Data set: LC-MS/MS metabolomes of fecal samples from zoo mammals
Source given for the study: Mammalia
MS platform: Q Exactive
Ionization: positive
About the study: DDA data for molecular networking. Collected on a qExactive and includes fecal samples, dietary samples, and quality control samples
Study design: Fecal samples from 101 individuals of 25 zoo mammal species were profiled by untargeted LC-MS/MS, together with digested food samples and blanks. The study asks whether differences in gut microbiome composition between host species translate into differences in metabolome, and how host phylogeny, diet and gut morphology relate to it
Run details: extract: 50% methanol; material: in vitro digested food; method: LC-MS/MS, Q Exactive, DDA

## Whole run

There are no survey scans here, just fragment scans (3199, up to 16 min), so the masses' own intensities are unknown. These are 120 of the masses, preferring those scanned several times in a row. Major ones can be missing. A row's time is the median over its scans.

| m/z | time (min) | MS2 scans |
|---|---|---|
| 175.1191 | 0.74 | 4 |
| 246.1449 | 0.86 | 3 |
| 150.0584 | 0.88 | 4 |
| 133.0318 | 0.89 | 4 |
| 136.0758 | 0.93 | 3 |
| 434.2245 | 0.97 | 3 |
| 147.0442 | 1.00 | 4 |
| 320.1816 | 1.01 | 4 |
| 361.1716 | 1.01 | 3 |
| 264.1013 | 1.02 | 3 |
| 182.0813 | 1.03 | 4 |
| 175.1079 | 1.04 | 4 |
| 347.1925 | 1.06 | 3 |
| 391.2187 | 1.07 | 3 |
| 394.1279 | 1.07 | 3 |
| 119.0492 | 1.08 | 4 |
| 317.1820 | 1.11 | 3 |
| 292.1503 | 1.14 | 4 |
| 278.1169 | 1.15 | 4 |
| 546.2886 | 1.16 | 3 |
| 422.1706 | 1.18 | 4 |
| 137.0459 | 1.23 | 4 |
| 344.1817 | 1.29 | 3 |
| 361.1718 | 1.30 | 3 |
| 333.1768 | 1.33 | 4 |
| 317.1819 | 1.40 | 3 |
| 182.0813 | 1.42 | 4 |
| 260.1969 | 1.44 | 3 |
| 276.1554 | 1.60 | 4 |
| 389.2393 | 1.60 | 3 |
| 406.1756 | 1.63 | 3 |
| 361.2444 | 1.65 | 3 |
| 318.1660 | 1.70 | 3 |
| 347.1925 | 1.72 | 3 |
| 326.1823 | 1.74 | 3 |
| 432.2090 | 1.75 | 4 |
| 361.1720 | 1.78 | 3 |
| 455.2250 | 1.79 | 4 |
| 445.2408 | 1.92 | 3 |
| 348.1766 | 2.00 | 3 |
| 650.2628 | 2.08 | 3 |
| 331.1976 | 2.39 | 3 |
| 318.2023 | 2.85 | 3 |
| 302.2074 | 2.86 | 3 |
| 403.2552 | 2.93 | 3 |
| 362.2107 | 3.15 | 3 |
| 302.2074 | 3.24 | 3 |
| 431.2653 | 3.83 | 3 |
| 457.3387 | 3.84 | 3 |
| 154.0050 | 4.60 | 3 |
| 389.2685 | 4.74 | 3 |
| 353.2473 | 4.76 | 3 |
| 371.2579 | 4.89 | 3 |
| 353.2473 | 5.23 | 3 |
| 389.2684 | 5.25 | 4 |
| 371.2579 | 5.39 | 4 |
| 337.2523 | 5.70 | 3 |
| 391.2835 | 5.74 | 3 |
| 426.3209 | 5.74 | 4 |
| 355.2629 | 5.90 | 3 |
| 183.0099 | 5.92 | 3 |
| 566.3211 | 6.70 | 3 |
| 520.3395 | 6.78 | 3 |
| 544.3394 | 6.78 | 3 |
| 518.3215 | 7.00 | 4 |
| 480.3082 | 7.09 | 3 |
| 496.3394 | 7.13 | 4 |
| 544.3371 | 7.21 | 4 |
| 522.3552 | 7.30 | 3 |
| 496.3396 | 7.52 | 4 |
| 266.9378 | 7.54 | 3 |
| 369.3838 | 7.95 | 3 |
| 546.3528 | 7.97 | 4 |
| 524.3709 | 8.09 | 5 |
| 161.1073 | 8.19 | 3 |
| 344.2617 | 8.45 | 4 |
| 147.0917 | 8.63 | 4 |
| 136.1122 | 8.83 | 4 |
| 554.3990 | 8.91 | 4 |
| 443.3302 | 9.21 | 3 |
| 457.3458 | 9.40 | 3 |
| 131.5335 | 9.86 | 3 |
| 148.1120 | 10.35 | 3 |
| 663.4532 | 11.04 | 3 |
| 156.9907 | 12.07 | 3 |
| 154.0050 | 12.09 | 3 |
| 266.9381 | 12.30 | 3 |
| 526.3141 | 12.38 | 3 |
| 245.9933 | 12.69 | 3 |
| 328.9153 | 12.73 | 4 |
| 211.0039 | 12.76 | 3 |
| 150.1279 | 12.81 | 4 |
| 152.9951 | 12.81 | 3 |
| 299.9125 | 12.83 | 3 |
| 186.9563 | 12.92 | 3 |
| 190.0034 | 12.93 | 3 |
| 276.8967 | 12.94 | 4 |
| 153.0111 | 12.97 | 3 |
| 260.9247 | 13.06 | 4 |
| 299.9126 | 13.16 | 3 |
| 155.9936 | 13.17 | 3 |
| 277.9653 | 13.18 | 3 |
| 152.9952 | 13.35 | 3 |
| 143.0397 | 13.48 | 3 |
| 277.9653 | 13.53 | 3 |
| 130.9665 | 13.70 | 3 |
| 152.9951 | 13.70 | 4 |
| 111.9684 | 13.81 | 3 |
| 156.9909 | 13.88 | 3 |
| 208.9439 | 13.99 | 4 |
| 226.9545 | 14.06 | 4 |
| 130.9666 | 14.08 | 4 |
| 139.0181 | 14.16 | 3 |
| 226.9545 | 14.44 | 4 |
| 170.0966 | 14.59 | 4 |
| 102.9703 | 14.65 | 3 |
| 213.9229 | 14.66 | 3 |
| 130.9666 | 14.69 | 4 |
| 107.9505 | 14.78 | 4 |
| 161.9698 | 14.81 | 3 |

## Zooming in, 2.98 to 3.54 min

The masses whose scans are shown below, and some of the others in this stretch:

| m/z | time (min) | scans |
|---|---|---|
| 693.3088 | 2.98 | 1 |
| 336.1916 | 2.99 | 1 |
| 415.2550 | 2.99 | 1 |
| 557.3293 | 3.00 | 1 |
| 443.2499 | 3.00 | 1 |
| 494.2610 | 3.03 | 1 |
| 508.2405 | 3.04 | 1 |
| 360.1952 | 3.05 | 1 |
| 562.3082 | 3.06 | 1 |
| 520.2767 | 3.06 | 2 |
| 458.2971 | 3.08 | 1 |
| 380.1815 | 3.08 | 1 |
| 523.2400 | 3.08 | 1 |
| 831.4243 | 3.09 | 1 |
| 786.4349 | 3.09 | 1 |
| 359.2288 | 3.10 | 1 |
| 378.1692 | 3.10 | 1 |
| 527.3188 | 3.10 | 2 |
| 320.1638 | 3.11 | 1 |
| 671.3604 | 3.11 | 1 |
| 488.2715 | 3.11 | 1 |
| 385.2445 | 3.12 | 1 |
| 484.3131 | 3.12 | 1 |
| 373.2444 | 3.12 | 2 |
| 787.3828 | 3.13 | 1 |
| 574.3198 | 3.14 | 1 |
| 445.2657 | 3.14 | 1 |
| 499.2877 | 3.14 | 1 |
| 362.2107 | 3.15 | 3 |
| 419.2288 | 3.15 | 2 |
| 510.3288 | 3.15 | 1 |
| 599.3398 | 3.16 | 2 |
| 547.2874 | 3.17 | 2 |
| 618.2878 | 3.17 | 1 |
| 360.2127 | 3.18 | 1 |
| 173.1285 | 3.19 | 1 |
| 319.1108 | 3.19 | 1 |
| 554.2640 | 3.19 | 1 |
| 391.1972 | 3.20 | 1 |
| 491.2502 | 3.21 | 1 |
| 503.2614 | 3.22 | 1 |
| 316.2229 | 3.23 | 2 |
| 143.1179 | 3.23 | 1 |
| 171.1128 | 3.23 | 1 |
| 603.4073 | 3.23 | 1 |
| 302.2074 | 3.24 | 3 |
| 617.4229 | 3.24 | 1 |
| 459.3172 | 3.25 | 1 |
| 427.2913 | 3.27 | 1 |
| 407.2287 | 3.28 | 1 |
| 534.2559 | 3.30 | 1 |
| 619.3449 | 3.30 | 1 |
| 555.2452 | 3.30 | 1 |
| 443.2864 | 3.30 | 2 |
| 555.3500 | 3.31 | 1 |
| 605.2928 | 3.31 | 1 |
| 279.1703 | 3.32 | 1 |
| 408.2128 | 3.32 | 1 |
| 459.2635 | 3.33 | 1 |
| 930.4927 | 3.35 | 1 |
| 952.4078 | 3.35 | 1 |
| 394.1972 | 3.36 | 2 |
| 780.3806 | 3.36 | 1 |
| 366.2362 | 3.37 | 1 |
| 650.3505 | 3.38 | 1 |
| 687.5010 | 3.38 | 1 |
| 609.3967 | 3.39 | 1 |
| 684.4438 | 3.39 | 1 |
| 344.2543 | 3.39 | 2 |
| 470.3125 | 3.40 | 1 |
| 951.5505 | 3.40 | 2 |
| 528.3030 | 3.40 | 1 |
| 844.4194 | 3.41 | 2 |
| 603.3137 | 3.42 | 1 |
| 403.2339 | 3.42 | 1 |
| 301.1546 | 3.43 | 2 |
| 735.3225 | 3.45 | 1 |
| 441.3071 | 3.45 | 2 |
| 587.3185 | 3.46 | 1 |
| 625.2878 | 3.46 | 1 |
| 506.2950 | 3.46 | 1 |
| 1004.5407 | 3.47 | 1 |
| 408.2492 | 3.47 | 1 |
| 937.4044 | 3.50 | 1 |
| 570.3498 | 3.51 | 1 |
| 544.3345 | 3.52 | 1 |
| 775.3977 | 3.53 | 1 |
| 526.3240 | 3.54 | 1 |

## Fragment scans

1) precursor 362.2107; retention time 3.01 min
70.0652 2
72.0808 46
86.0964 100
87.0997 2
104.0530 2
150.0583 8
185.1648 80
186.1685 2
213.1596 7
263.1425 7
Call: C16H32N3O4S+; most likely C16H31N3O4S as [M+H]+. No structure assigned. Confidence 1.00. Likely class: Polypeptides.
Peak assignments: m/z 72.0808 C4H10N+; m/z 86.0964 C5H12N+; m/z 150.0583 C5H12NO2S+; m/z 185.1648 C10H21N2O+; m/z 213.1596 C11H21N2O2+; m/z 263.1425 C11H23N2O3S+ (C5H9NO lost)
Possible structures for C16H31N3O4S [M+H]+ (probability): Ile-Val-Met, CCC(C)C(N)C(=O)NC(C(=O)NC(CCSC)C(=O)O)C(C)C 19%; Leu-Val-Met, CSCCC(NC(=O)C(NC(=O)C(N)CC(C)C)C(C)C)C(=O)O 5%; Val-Ile-Met, CCC(C)C(NC(=O)C(N)C(C)C)C(=O)NC(CCSC)C(=O)O 4%; none of these 72%

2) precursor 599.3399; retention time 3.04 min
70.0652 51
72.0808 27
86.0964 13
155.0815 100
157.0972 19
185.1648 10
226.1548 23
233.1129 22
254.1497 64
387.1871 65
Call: C27H47N6O9+; most likely C27H46N6O9 as [M+H]+. No structure assigned. Confidence 0.80.
Peak assignments: m/z 70.0652 C4H8N+; m/z 72.0808 C4H10N+; m/z 86.0964 C5H12N+; m/z 155.0815 C7H11N2O2+; m/z 157.0972 C7H13N2O2+; m/z 185.1648 C10H21N2O+; m/z 226.1548 C11H20N3O2+; m/z 233.1129 C9H17N2O5+; m/z 254.1497 C12H20N3O3+; m/z 387.1871 C16H27N4O7+
Possible structures for C27H46N6O9 [M+H]+ (probability): CC(NC(=O)C(NC(=O)OC(C)(C)C)C(C)C)C(=O)N1CCCC1C(=O)NCC(=O)NC(C(=O)NCC(=O)O)C(C)C 22%; CCC(C)C(NC(=O)CNC(=O)C1CCCN1C(=O)C(N)C(C)C)C(=O)NC(CC(=O)O)C(=O)NC(C(=O)O)C(C)C (in silico) 5%; none of these 73%

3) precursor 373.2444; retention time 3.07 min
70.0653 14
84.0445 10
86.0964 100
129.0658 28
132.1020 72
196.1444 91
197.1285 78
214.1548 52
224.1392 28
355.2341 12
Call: C17H33N4O5+; most likely C17H32N4O5 as [M+H]+. No structure assigned. Confidence 0.98.
Peak assignments: m/z 70.0653 C4H8N+; m/z 84.0445 C4H6NO+; m/z 86.0964 C5H12N+; m/z 129.0658 C5H9N2O2+; m/z 132.1020 C6H14NO2+; m/z 196.1444 C10H18N3O+; m/z 197.1285 C10H17N2O2+; m/z 214.1548 C10H20N3O2+; m/z 224.1392 C11H18N3O2+; m/z 355.2341 C17H31N4O4+ (H2O lost)
Possible structures for C17H32N4O5 [M+H]+ (probability): Gln-Ile-Leu, CCC(C)C(NC(=O)C(N)CCC(N)=O)C(=O)NC(CC(C)C)C(=O)O 8%; Gln-Leu-Ile, CCC(C)C(NC(=O)C(CC(C)C)NC(=O)C(N)CCC(N)=O)C(=O)O 5%; Gln-Leu-Leu, CC(C)CC(NC(=O)C(CC(C)C)NC(=O)C(N)CCC(N)=O)C(=O)O 5%; none of these 82%

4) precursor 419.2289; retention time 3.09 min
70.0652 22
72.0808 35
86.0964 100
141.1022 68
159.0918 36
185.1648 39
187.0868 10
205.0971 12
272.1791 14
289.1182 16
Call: C21H31N4O5+; most likely C21H30N4O5 as [M+H]+. No structure assigned. Confidence 0.94.
Peak assignments: m/z 70.0652 C4H8N+; m/z 72.0808 C4H10N+; m/z 86.0964 C5H12N+; m/z 141.1022 C7H13N2O+; m/z 159.0918 C10H11N2+; m/z 185.1648 C10H21N2O+; m/z 187.0868 C11H11N2O+; m/z 205.0971 C11H13N2O2+; m/z 289.1182 C15H17N2O4+
Possible structures for C21H30N4O5 [M+H]+ (probability): CCC(C)C(N)C(=O)NC(Cc1c[nH]c2ccccc12)C(=O)NC(C(=O)O)C(C)O 6%; CC(C)CC(N)C(=O)NC(Cc1c[nH]c2ccccc12)C(=O)NC(C(=O)O)C(C)O 5%; none of these 89%

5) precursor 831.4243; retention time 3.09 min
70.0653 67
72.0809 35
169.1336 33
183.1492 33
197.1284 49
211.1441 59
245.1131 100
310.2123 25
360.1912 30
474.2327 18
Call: By mass alone: 169.1336 C9H17N2O+, 72.0809 C4H10N+, 70.0653 C4H8N+. Commonly read as 70.0653 (proline immonium), though other structures fit. Formula: undetermined. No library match.

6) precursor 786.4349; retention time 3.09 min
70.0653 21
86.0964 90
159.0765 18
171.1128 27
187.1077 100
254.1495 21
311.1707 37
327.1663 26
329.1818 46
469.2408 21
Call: Tentative composition C34H60N9O12+. Confidence 0.59.
Peak assignments: m/z 70.0653 C4H8N+; m/z 86.0964 C5H12N+; m/z 159.0765 C6H11N2O3+; m/z 171.1128 C8H15N2O2+; m/z 187.1077 C8H15N2O3+; m/z 254.1495 C12H20N3O3+; m/z 327.1663 C14H23N4O5+; m/z 329.1818 C14H25N4O5+; m/z 469.2408 C20H33N6O7+

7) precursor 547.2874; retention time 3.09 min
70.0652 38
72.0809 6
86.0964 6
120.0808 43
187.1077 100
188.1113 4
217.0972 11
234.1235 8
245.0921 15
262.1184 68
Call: C26H39N6O7+; most likely C26H38N6O7 as [M+H]+. No structure assigned. Confidence 0.91. Likely class: Polypeptides. A better scan would help confirm this.
Peak assignments: m/z 70.0652 C4H8N+; m/z 72.0809 C4H10N+; m/z 86.0964 C5H12N+; m/z 120.0808 C8H10N+; m/z 187.1077 C8H15N2O3+; m/z 217.0972 C12H13N2O2+; m/z 234.1235 C12H16N3O2+; m/z 245.0921 C13H13N2O3+; m/z 262.1184 C13H16N3O3+

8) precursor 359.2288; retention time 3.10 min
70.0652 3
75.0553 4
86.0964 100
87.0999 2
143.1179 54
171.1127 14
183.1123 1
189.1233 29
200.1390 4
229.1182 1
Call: C16H31N4O5+; most likely C16H30N4O5 as [M+H]+. No structure assigned. Confidence 0.97.
Peak assignments: m/z 86.0964 C5H12N+; m/z 143.1179 C7H15N2O+; m/z 171.1127 C8H15N2O2+; m/z 189.1233 C8H17N2O3+; m/z 200.1390 C9H18N3O2+

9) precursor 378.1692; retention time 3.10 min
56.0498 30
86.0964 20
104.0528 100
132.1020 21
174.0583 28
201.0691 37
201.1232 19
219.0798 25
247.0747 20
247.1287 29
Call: [M+H]+ of C15H27N3O6S; a weak lead is Met-Asp-Leu, CSCCC(N)C(=O)NC(CC(=O)O)C(=O)NC(CC(C)C)C(=O)O or something close to it. Confidence 0.52.
Peak assignments: m/z 56.0498 C3H6N+; m/z 86.0964 C5H12N+; m/z 104.0528 C4H10NS+; m/z 132.1020 C6H14NO2+; m/z 174.0583 C7H12NO2S+; m/z 201.0691 C8H13N2O2S+; m/z 201.1232 C9H17N2O3+; m/z 219.0798 C8H15N2O3S+; m/z 247.0747 C9H15N2O4S+; m/z 247.1287 C10H19N2O5+
Possible structures for C15H27N3O6S [M+H]+ (probability): Met-Asp-Leu, CSCCC(N)C(=O)NC(CC(=O)O)C(=O)NC(CC(C)C)C(=O)O 40%; Met-Asp-Ile, CCC(C)C(NC(=O)C(CC(=O)O)NC(=O)C(N)CCSC)C(=O)O 5%; none of these 55%

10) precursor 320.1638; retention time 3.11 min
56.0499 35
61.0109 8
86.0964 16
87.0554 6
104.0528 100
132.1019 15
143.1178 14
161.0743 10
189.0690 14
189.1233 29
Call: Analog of Met-Leu (CSCCC(N)C(=O)NC(CC(C)C)C(=O)O); mass difference +57.0215, +C2H3NO. (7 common, 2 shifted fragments) Ion C13H26N3O4S+, neutral C13H25N3O4S. Treat the relationship as a lead only.
Peak assignments: m/z 56.0499 C3H6N+; m/z 61.0109 C2H5S+; m/z 86.0964 C5H12N+; m/z 104.0528 C4H10NS+; m/z 132.1019 C6H14NO2+; m/z 143.1178 C7H15N2O+; m/z 161.0743 C6H13N2OS+; m/z 189.1233 C8H17N2O3+

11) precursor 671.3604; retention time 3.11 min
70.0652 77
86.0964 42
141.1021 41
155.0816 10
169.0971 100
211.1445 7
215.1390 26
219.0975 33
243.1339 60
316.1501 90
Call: By mass alone: 169.0971 C8H13N2O2+, 155.0816 C7H11N2O2+, 141.1021 C7H13N2O+, 86.0964 C5H12N+, 70.0652 C4H8N+. Commonly read as 86.0964 (leucine or isoleucine immonium), 70.0652 (proline immonium), though other structures fit. Ranked ion formulas (unconfirmed): C30H51N6O11+, score 0.08. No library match.

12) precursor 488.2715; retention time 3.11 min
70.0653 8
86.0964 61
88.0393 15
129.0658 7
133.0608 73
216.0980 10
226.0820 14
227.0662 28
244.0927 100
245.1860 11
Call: [M+H]+ of C21H37N5O8; a weak lead is Asp-Leu-Leu-Gln, CC(C)CC(NC(=O)C(N)CC(=O)O)C(=O)NC(CC(C)C)C(=O)NC(CCC(N)=O)C(=O)O or something close to it. Confidence 0.51.
Peak assignments: m/z 70.0653 C4H8N+; m/z 86.0964 C5H12N+; m/z 88.0393 C3H6NO2+; m/z 129.0658 C5H9N2O2+; m/z 133.0608 C4H9N2O3+; m/z 216.0980 C8H14N3O4+; m/z 226.0820 C9H12N3O4+; m/z 227.0662 C9H11N2O5+; m/z 244.0927 C9H14N3O5+; m/z 245.1860 C12H25N2O3+

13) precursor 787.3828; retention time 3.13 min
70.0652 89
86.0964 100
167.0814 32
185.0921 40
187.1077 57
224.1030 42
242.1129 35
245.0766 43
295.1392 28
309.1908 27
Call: By mass alone: 167.0814 C8H11N2O2+, 86.0964 C5H12N+, 70.0652 C4H8N+. Commonly read as 86.0964 (leucine or isoleucine immonium), 70.0652 (proline immonium), though other structures fit. Formula: undetermined. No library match.

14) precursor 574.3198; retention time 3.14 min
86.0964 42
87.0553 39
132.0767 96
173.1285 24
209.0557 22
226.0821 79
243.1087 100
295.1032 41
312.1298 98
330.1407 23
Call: By mass alone: 173.1285 C8H17N2O2+, 87.0553 C3H7N2O+, 86.0964 C5H12N+. Ranked ion formulas (unconfirmed): C24H44N7O9+, score 0.16. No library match.

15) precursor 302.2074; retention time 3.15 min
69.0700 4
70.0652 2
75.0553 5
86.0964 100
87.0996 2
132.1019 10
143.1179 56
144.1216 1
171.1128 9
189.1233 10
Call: C14H28N3O4+; most likely C14H27N3O4 as [M+H]+. No structure assigned. Confidence 0.99.
Peak assignments: m/z 75.0553 C2H7N2O+; m/z 86.0964 C5H12N+; m/z 132.1019 C6H14NO2+; m/z 143.1179 C7H15N2O+; m/z 171.1128 C8H15N2O2+; m/z 189.1233 C8H17N2O3+
Possible structures for C14H27N3O4 [M+H]+ (probability): Gly-Ile-Ile, CCC(C)C(NC(=O)C(NC(=O)CN)C(C)CC)C(=O)O 17%; Gly-Leu-Ile, CCC(C)C(NC(=O)C(CC(C)C)NC(=O)CN)C(=O)O 5%; Gly-Ile-Leu, CCC(C)C(NC(=O)CN)C(=O)NC(CC(C)C)C(=O)O 4%; none of these 74%

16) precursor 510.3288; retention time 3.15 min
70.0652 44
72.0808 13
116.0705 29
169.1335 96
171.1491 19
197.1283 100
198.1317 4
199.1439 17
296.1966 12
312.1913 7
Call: Likely CC(C)C(N)C(=O)NC(C(=O)N1CCCC1C(=O)NC(C(=O)N1CCCC1C(=O)O)C(C)C)C(C)C or a close isomer (C25H43N5O6, [M+H]+). Confidence 0.72.
Peak assignments: m/z 70.0652 C4H8N+; m/z 72.0808 C4H10N+; m/z 116.0705 C5H10NO2+; m/z 169.1335 C9H17N2O+; m/z 171.1491 C9H19N2O+; m/z 197.1283 C10H17N2O2+; m/z 199.1439 C10H19N2O2+; m/z 296.1966 C15H26N3O3+; m/z 312.1913 C15H26N3O4+

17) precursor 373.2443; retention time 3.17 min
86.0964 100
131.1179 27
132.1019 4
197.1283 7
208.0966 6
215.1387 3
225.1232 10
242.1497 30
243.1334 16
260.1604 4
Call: [M+H]+ of C17H32N4O5; a weak lead is Gln-Leu-Ile, CCC(C)C(NC(=O)C(CC(C)C)NC(=O)C(N)CCC(N)=O)C(=O)O or something close to it. Confidence 0.51.
Peak assignments: m/z 86.0964 C5H12N+; m/z 131.1179 C6H15N2O+; m/z 132.1019 C6H14NO2+; m/z 197.1283 C10H17N2O2+; m/z 225.1232 C11H17N2O3+; m/z 242.1497 C11H20N3O3+; m/z 243.1334 C11H19N2O4+; m/z 260.1604 C11H22N3O4+

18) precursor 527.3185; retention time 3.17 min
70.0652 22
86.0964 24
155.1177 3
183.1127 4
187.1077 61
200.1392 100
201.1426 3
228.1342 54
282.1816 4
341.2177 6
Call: C24H43N6O7+; most likely C24H42N6O7 as [M+H]+. No structure assigned. Confidence 0.96. Likely class: Polypeptides.
Peak assignments: m/z 70.0652 C4H8N+; m/z 86.0964 C5H12N+; m/z 183.1127 C9H15N2O2+; m/z 187.1077 C8H15N2O3+; m/z 200.1392 C9H18N3O2+; m/z 228.1342 C10H18N3O3+; m/z 282.1816 C14H24N3O3+; m/z 341.2177 C16H29N4O4+

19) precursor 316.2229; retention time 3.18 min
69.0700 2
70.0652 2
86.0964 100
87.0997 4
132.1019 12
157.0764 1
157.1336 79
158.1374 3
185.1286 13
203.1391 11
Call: C15H30N3O4+; most likely C15H29N3O4 as [M+H]+. No structure assigned. Confidence 0.99.
Peak assignments: m/z 86.0964 C5H12N+; m/z 132.1019 C6H14NO2+; m/z 157.1336 C8H17N2O+; m/z 185.1286 C9H17N2O2+; m/z 203.1391 C9H19N2O3+
Possible structures for C15H29N3O4 [M+H]+ (probability): Ala-Ile-Ile, CCC(C)C(NC(=O)C(NC(=O)C(C)N)C(C)CC)C(=O)O 8%; Ala-Ile-Leu, CCC(C)C(NC(=O)C(C)N)C(=O)NC(CC(C)C)C(=O)O 6%; Ala-Leu-Ile, CCC(C)C(NC(=O)C(CC(C)C)NC(=O)C(C)N)C(=O)O 5%; Ala-Leu-Leu, CC(C)CC(NC(=O)C(CC(C)C)NC(=O)C(C)N)C(=O)O 3%; none of these 78%

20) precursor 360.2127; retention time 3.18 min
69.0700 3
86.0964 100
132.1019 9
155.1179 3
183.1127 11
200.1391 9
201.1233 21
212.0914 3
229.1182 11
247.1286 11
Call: C16H30N3O6+; most likely C16H29N3O6 as [M+H]+. No structure assigned. Confidence 0.98.
Peak assignments: m/z 86.0964 C5H12N+; m/z 132.1019 C6H14NO2+; m/z 183.1127 C9H15N2O2+; m/z 200.1391 C9H18N3O2+; m/z 201.1233 C9H17N2O3+; m/z 229.1182 C10H17N2O4+; m/z 247.1286 C10H19N2O5+
Possible structures for C16H29N3O6 [M+H]+ (probability): Ile-Asp-Ile, CCC(C)C(N)C(=O)NC(CC(=O)O)C(=O)NC(C(=O)O)C(C)CC 13%; Leu-Asp-Ile, CCC(C)C(NC(=O)C(CC(=O)O)NC(=O)C(N)CC(C)C)C(=O)O 8%; Ile-Asp-Leu, CCC(C)C(N)C(=O)NC(CC(=O)O)C(=O)NC(CC(C)C)C(=O)O 6%; Leu-Asp-Leu, CC(C)CC(N)C(=O)NC(CC(=O)O)C(=O)NC(CC(C)C)C(=O)O 6%; none of these 67%

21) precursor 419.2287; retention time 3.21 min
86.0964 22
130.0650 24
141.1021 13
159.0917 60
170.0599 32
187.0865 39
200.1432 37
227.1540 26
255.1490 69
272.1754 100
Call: [M+H]+ of C21H30N4O5; a weak lead is CCC(C)C(NC(=O)C(N)Cc1c[nH]c2ccccc12)C(=O)NC(C(=O)O)C(C)O or something close to it. Confidence 0.51.
Peak assignments: m/z 86.0964 C5H12N+; m/z 130.0650 C9H8N+; m/z 141.1021 C7H13N2O+; m/z 159.0917 C10H11N2+; m/z 170.0599 C11H8NO+; m/z 187.0865 C11H11N2O+; m/z 200.1432 C14H18N+; m/z 227.1540 C15H19N2+; m/z 255.1490 C16H19N2O+; m/z 272.1754 C16H22N3O+

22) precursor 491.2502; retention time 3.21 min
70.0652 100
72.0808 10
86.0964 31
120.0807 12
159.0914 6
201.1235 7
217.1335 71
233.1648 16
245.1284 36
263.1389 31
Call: Tentative composition C24H35N4O7+. Confidence 0.67.
Peak assignments: m/z 70.0652 C4H8N+; m/z 72.0808 C4H10N+; m/z 86.0964 C5H12N+; m/z 120.0807 C8H10N+; m/z 159.0914 C10H11N2+; m/z 201.1235 C9H17N2O3+; m/z 217.1335 C13H17N2O+; m/z 233.1648 C14H21N2O+; m/z 245.1284 C14H17N2O2+; m/z 263.1389 C14H19N2O3+

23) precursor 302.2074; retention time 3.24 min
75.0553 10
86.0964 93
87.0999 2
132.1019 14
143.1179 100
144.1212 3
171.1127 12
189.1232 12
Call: C14H28N3O4+; most likely C14H27N3O4 as [M+H]+. No structure assigned. Confidence 0.99.
Peak assignments: m/z 75.0553 C2H7N2O+; m/z 86.0964 C5H12N+; m/z 132.1019 C6H14NO2+; m/z 143.1179 C7H15N2O+; m/z 171.1127 C8H15N2O2+; m/z 189.1232 C8H17N2O3+
Possible structures for C14H27N3O4 [M+H]+ (probability): Gly-Ile-Ile, CCC(C)C(NC(=O)C(NC(=O)CN)C(C)CC)C(=O)O 17%; Gly-Leu-Ile, CCC(C)C(NC(=O)C(CC(C)C)NC(=O)CN)C(=O)O 5%; Gly-Ile-Leu, CCC(C)C(NC(=O)CN)C(=O)NC(CC(C)C)C(=O)O 4%; none of these 74%

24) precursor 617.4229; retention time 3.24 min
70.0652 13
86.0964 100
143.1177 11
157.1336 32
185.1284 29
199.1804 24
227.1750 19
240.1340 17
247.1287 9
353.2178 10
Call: Ranked ion formulas (unconfirmed): C29H57N6O8+, score 0.75. If right, neutral C29H56N6O8, [M+H]+. Under C29H57N6O8+: fragment formulas: 247.1287 C10H19N2O5+, 240.1340 C11H18N3O3+, 227.1750 C12H23N2O2+, 199.1804 C11H23N2O+, 185.1284 C9H17N2O2+, 157.1336 C8H17N2O+, 143.1177 C7H15N2O+, 86.0964 C5H12N+, 70.0652 C4H8N+. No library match.

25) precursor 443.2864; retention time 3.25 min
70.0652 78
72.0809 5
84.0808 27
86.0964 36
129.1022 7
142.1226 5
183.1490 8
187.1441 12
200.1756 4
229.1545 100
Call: C21H39N4O6+; most likely C21H38N4O6 as [M+H]+. No structure assigned. Confidence 0.96.
Peak assignments: m/z 70.0652 C4H8N+; m/z 72.0809 C4H10N+; m/z 84.0808 C5H10N+; m/z 86.0964 C5H12N+; m/z 129.1022 C6H13N2O+; m/z 142.1226 C8H16NO+; m/z 183.1490 C10H19N2O+; m/z 187.1441 C9H19N2O2+; m/z 200.1756 C10H22N3O+; m/z 229.1545 C11H21N2O3+

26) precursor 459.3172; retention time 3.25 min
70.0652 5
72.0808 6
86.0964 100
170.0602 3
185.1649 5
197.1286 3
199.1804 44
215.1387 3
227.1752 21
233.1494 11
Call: The ion is C22H43N4O6+. Confidence 0.99.
Peak assignments: m/z 70.0652 C4H8N+; m/z 72.0808 C4H10N+; m/z 86.0964 C5H12N+; m/z 185.1649 C10H21N2O+; m/z 199.1804 C11H23N2O+; m/z 227.1752 C12H23N2O2+; m/z 233.1494 C10H21N2O4+

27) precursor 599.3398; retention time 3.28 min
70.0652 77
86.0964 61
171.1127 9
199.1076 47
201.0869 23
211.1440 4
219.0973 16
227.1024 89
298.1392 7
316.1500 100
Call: The ion is C27H47N6O9+. Confidence 0.99. Likely class: Polypeptides.
Peak assignments: m/z 70.0652 C4H8N+; m/z 86.0964 C5H12N+; m/z 171.1127 C8H15N2O2+; m/z 199.1076 C9H15N2O3+; m/z 201.0869 C8H13N2O4+; m/z 211.1440 C11H19N2O2+; m/z 219.0973 C8H15N2O5+; m/z 227.1024 C10H15N2O4+; m/z 298.1392 C13H20N3O5+; m/z 316.1500 C13H22N3O6+

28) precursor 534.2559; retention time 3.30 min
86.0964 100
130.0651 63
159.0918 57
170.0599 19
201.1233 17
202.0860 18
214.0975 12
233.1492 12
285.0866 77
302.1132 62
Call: C25H36N5O8+; most likely C25H35N5O8 as [M+H]+. No structure assigned. Confidence 0.99. Likely class: Polypeptides.
Peak assignments: m/z 86.0964 C5H12N+; m/z 130.0651 C9H8N+; m/z 159.0918 C10H11N2+; m/z 170.0599 C11H8NO+; m/z 201.1233 C9H17N2O3+; m/z 202.0860 C12H12NO2+; m/z 214.0975 C12H12N3O+; m/z 233.1492 C10H21N2O4+; m/z 285.0866 C15H13N2O4+; m/z 302.1132 C15H16N3O4+
Possible structures for C25H35N5O8 [M+H]+ (probability): CCC(C)C(NC(=O)C(CC(=O)O)NC(=O)C(N)Cc1c[nH]c2ccccc12)C(=O)NC(C(=O)O)C(C)O (in silico) 14%; CC(C)CC(NC(=O)C(CC(=O)O)NC(=O)C(N)Cc1c[nH]c2ccccc12)C(=O)NC(C(=O)O)C(C)O (in silico) 5%; none of these 81%

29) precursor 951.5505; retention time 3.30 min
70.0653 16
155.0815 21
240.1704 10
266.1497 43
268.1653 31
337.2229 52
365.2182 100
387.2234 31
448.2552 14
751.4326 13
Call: By mass alone: 155.0815 C7H11N2O2+, 70.0653 C4H8N+. Commonly read as 70.0653 (proline immonium), though other structures fit. Formula: undetermined. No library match.

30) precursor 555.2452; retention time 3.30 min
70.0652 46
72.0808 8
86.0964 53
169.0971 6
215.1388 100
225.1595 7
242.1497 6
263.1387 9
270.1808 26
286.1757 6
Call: Tentative composition C28H35N4O8+. Confidence 0.57.
Peak assignments: m/z 70.0652 C4H8N+; m/z 72.0808 C4H10N+; m/z 86.0964 C5H12N+; m/z 169.0971 C8H13N2O2+; m/z 215.1388 C10H19N2O3+; m/z 225.1595 C12H21N2O2+; m/z 242.1497 C11H20N3O3+; m/z 263.1387 C14H19N2O3+; m/z 270.1808 C13H24N3O3+; m/z 286.1757 C13H24N3O4+

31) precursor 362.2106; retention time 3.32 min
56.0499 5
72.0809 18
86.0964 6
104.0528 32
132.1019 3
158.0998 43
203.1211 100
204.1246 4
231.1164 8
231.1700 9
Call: C16H32N3O4S+; most likely C16H31N3O4S as [M+H]+. No structure assigned. Confidence 0.99.
Peak assignments: m/z 56.0499 C3H6N+; m/z 72.0809 C4H10N+; m/z 86.0964 C5H12N+; m/z 104.0528 C4H10NS+; m/z 158.0998 C8H16NS+; m/z 203.1211 C9H19N2OS+; m/z 231.1164 C10H19N2O2S+; m/z 231.1700 C11H23N2O3+

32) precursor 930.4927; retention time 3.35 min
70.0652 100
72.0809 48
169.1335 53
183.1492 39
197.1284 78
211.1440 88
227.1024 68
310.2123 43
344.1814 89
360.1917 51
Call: By mass alone: 169.1335 C9H17N2O+, 72.0809 C4H10N+, 70.0652 C4H8N+. Commonly read as 70.0652 (proline immonium), though other structures fit. Formula: undetermined. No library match.

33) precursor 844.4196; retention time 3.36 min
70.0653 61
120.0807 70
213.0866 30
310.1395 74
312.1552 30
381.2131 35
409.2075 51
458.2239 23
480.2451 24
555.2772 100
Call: By mass alone: 120.0807 C8H10N+, 70.0653 C4H8N+. Commonly read as 120.0807 (phenylalanine immonium), 70.0653 (proline immonium), though other structures fit. Formula: undetermined. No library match.

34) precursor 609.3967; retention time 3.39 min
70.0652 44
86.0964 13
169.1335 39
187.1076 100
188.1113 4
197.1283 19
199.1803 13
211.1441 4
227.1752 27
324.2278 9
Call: [M+H]+ of C30H52N6O7; a weak lead is CCC(C)C(N)C(=O)NC(CC(C)C)C(=O)N1CCCC1C(=O)NC(C(=O)N1CCCC1C(=O)NC(C)C(=O)O)C(C)C or something close to it. Confidence 0.52.
Peak assignments: m/z 70.0652 C4H8N+; m/z 86.0964 C5H12N+; m/z 169.1335 C9H17N2O+; m/z 187.1076 C8H15N2O3+; m/z 197.1283 C10H17N2O2+; m/z 199.1803 C11H23N2O+; m/z 211.1441 C11H19N2O2+; m/z 227.1752 C12H23N2O2+; m/z 324.2278 C17H30N3O3+
Possible structures for C30H52N6O7 [M+H]+ (probability): CCC(C)C(N)C(=O)NC(CC(C)C)C(=O)N1CCCC1C(=O)NC(C(=O)N1CCCC1C(=O)NC(C)C(=O)O)C(C)C 18%; CC(C)CC(N)C(=O)NC(CC(C)C)C(=O)N1CCCC1C(=O)NC(C(=O)N1CCCC1C(=O)NC(C)C(=O)O)C(C)C (in silico) 3%; none of these 79%

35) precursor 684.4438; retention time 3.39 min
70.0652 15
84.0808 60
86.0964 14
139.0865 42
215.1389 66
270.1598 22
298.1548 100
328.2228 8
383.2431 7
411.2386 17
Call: By mass alone: 139.0865 C7H11N2O+, 86.0964 C5H12N+, 84.0808 C5H10N+, 70.0652 C4H8N+. Commonly read as 84.0808 (lysine or pipecolate immonium), 70.0652 (proline immonium), though other structures fit. Ranked ion formulas (unconfirmed): C35H62N3O10+, score 0.33. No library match.

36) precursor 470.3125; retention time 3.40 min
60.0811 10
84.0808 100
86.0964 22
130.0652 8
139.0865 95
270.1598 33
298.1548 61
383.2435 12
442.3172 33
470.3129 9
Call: Losses from the precursor: CO to 442.3172. By mass alone: 139.0865 C7H11N2O+, 130.0652 C9H8N+, 86.0964 C5H12N+, 84.0808 C5H10N+, 60.0811 C3H10N+. Commonly read as 86.0964 (leucine or isoleucine immonium), 84.0808 (lysine or pipecolate immonium), though other structures fit. Ranked ion formulas (unconfirmed): C26H40N5O3+, score 0.32. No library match.

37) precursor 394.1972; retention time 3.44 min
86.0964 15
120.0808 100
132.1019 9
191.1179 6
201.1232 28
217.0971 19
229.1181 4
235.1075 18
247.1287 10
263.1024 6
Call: C19H28N3O6+; most likely C19H27N3O6 as [M+H]+. No structure assigned. Confidence 1.00.
Peak assignments: m/z 86.0964 C5H12N+; m/z 120.0808 C8H10N+; m/z 132.1019 C6H14NO2+; m/z 191.1179 C11H15N2O+; m/z 201.1232 C9H17N2O3+; m/z 217.0971 C12H13N2O2+; m/z 235.1075 C12H15N2O3+; m/z 247.1287 C10H19N2O5+; m/z 263.1024 C13H15N2O4+
Possible structures for C19H27N3O6 [M+H]+ (probability): Phe-Asp-Ile, CCC(C)C(NC(=O)C(CC(=O)O)NC(=O)C(N)Cc1ccccc1)C(=O)O 19%; Phe-Asp-Leu, CC(C)CC(NC(=O)C(CC(=O)O)NC(=O)C(N)Cc1ccccc1)C(=O)O 13%; none of these 68%

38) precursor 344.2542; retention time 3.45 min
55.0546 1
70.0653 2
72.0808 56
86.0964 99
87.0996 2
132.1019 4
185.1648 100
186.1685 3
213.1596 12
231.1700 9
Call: C17H34N3O4+; most likely C17H33N3O4 as [M+H]+. No structure assigned. Confidence 0.99.
Peak assignments: m/z 72.0808 C4H10N+; m/z 86.0964 C5H12N+; m/z 185.1648 C10H21N2O+; m/z 213.1596 C11H21N2O2+; m/z 231.1700 C11H23N2O3+
Possible structures for C17H33N3O4 [M+H]+ (probability): Val-Ile-Ile, CCC(C)C(NC(=O)C(NC(=O)C(N)C(C)C)C(C)CC)C(=O)O 6%; Val-Ile-Leu, CCC(C)C(NC(=O)C(N)C(C)C)C(=O)NC(CC(C)C)C(=O)O 4%; Val-Leu-Ile, CCC(C)C(NC(=O)C(CC(C)C)NC(=O)C(N)C(C)C)C(=O)O 3%; none of these 87%

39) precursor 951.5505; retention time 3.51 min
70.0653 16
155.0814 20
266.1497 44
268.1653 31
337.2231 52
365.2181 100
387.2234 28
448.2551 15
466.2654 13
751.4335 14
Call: By mass alone: 155.0814 C7H11N2O2+, 70.0653 C4H8N+. Commonly read as 70.0653 (proline immonium), though other structures fit. Formula: undetermined. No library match.

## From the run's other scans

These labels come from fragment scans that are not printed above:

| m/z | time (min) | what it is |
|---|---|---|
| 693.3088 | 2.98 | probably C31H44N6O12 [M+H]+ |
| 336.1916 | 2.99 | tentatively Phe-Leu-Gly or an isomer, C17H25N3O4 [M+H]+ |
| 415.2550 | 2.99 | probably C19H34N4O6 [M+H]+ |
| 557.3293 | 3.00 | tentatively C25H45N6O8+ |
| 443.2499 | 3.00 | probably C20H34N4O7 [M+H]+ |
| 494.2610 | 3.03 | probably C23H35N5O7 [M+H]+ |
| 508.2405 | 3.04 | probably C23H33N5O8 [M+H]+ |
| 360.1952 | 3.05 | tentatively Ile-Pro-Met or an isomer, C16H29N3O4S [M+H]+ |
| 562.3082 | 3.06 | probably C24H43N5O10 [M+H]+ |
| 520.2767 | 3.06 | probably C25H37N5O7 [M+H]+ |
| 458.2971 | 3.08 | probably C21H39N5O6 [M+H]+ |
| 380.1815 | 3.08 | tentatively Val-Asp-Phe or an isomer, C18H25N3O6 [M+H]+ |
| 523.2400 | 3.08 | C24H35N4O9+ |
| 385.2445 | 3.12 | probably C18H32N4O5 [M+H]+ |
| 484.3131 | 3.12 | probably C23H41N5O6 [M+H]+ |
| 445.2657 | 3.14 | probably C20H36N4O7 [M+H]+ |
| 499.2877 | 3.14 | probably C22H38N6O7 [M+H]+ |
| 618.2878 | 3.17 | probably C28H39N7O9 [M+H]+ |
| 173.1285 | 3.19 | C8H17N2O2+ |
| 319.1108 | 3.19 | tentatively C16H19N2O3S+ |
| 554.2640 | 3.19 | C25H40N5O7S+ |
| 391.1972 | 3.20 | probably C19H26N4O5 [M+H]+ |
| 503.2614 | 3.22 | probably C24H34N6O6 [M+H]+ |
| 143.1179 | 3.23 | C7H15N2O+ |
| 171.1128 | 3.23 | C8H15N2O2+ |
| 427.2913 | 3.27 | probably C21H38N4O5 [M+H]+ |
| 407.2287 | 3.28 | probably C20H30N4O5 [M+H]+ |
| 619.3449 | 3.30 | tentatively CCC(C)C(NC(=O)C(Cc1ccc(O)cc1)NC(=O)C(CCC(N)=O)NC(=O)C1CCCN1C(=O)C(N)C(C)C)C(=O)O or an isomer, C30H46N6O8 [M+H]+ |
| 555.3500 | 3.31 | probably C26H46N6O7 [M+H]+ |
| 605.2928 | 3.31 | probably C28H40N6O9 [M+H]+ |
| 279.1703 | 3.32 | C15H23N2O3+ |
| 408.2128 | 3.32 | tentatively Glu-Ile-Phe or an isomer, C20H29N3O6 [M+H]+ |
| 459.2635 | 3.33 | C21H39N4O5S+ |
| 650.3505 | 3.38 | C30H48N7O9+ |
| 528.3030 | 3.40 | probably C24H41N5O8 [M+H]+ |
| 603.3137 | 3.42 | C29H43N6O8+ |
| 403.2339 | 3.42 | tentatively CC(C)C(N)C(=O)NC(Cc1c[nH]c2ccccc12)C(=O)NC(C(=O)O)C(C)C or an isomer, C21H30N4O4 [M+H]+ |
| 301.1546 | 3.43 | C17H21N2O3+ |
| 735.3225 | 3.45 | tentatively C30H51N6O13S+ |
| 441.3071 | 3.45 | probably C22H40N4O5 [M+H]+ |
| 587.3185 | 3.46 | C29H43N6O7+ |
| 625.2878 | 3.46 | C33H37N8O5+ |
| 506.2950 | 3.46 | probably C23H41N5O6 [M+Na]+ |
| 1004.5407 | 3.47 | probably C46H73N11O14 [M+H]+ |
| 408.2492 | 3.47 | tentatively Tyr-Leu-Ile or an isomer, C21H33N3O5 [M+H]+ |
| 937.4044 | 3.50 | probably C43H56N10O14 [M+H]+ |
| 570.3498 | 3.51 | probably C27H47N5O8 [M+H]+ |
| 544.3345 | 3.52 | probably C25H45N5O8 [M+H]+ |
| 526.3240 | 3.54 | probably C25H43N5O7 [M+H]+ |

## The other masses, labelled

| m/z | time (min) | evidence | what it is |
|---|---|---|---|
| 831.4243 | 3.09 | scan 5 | unlabelled |
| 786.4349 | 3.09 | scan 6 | tentatively C34H60N9O12+ |
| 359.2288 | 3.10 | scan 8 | probably C16H30N4O5 [M+H]+ |
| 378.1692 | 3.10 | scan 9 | tentatively Met-Asp-Leu or an isomer, C15H27N3O6S [M+H]+ |
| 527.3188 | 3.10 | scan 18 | probably C24H42N6O7 [M+H]+ |
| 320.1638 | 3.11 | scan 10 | C13H26N3O4S+ |
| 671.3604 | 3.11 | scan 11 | unlabelled |
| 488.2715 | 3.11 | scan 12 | tentatively Asp-Leu-Leu-Gln or an isomer, C21H37N5O8 [M+H]+ |
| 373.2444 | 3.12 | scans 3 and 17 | tentatively Gln-Leu-Ile or an isomer, C17H32N4O5 [M+H]+ |
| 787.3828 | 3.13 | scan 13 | unlabelled |
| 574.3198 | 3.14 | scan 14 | unlabelled |
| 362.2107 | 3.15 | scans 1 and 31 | probably C16H31N3O4S [M+H]+ |
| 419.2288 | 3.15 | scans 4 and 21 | tentatively CCC(C)C(NC(=O)C(N)Cc1c[nH]c2ccccc12)C(=O)NC(C(=O)O)C(C)O or an isomer, C21H30N4O5 [M+H]+ |
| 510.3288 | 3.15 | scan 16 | likely CC(C)C(N)C(=O)NC(C(=O)N1CCCC1C(=O)NC(C(=O)N1CCCC1C(=O)O)C(C)C)C(C)C or an isomer, C25H43N5O6 [M+H]+ |
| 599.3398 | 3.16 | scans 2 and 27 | probably C27H46N6O9 [M+H]+ |
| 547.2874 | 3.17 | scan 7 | probably C26H38N6O7 [M+H]+ |
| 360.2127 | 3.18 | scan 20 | probably C16H29N3O6 [M+H]+ |
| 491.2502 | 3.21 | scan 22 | tentatively C24H35N4O7+ |
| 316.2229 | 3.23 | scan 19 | probably C15H29N3O4 [M+H]+ |
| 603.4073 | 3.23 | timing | probably [2M+H]+ of the molecule that gives 302.2074 (C14H27N3O4) |
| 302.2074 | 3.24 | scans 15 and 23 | probably C14H27N3O4 [M+H]+ |
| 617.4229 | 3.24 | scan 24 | unlabelled |
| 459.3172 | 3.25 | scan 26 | C22H43N4O6+ |
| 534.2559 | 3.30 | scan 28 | probably C25H35N5O8 [M+H]+ |
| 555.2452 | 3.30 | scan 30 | tentatively C28H35N4O8+ |
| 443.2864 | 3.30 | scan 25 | probably C21H38N4O6 [M+H]+ |
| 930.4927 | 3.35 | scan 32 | unlabelled |
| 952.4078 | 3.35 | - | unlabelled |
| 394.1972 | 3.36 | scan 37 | probably C19H27N3O6 [M+H]+ |
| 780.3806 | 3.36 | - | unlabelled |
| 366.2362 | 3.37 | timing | probably [M+Na]+ of the molecule that gives 344.2543 (C17H33N3O4) |
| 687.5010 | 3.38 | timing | probably [2M+H]+ of the molecule that gives 344.2543 (C17H33N3O4) |
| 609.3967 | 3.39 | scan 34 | tentatively CCC(C)C(N)C(=O)NC(CC(C)C)C(=O)N1CCCC1C(=O)NC(C(=O)N1CCCC1C(=O)NC(C)C(=O)O)C(C)C or an isomer, C30H52N6O7 [M+H]+ |
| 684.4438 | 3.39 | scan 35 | unlabelled |
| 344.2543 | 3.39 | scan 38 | probably C17H33N3O4 [M+H]+ |
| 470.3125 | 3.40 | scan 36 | unlabelled |
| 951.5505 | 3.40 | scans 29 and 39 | unlabelled |
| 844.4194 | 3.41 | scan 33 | unlabelled |
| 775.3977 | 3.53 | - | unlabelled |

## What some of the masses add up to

- At 3.24 min, 2 masses probably come from one molecule, C14H27N3O4: 302.2074 [M+H]+ and 603.4073 [2M+H]+.
- At 3.39 min, 3 masses probably come from one molecule, C17H33N3O4: 344.2543 [M+H]+, 366.2362 [M+Na]+ and 687.5010 [2M+H]+.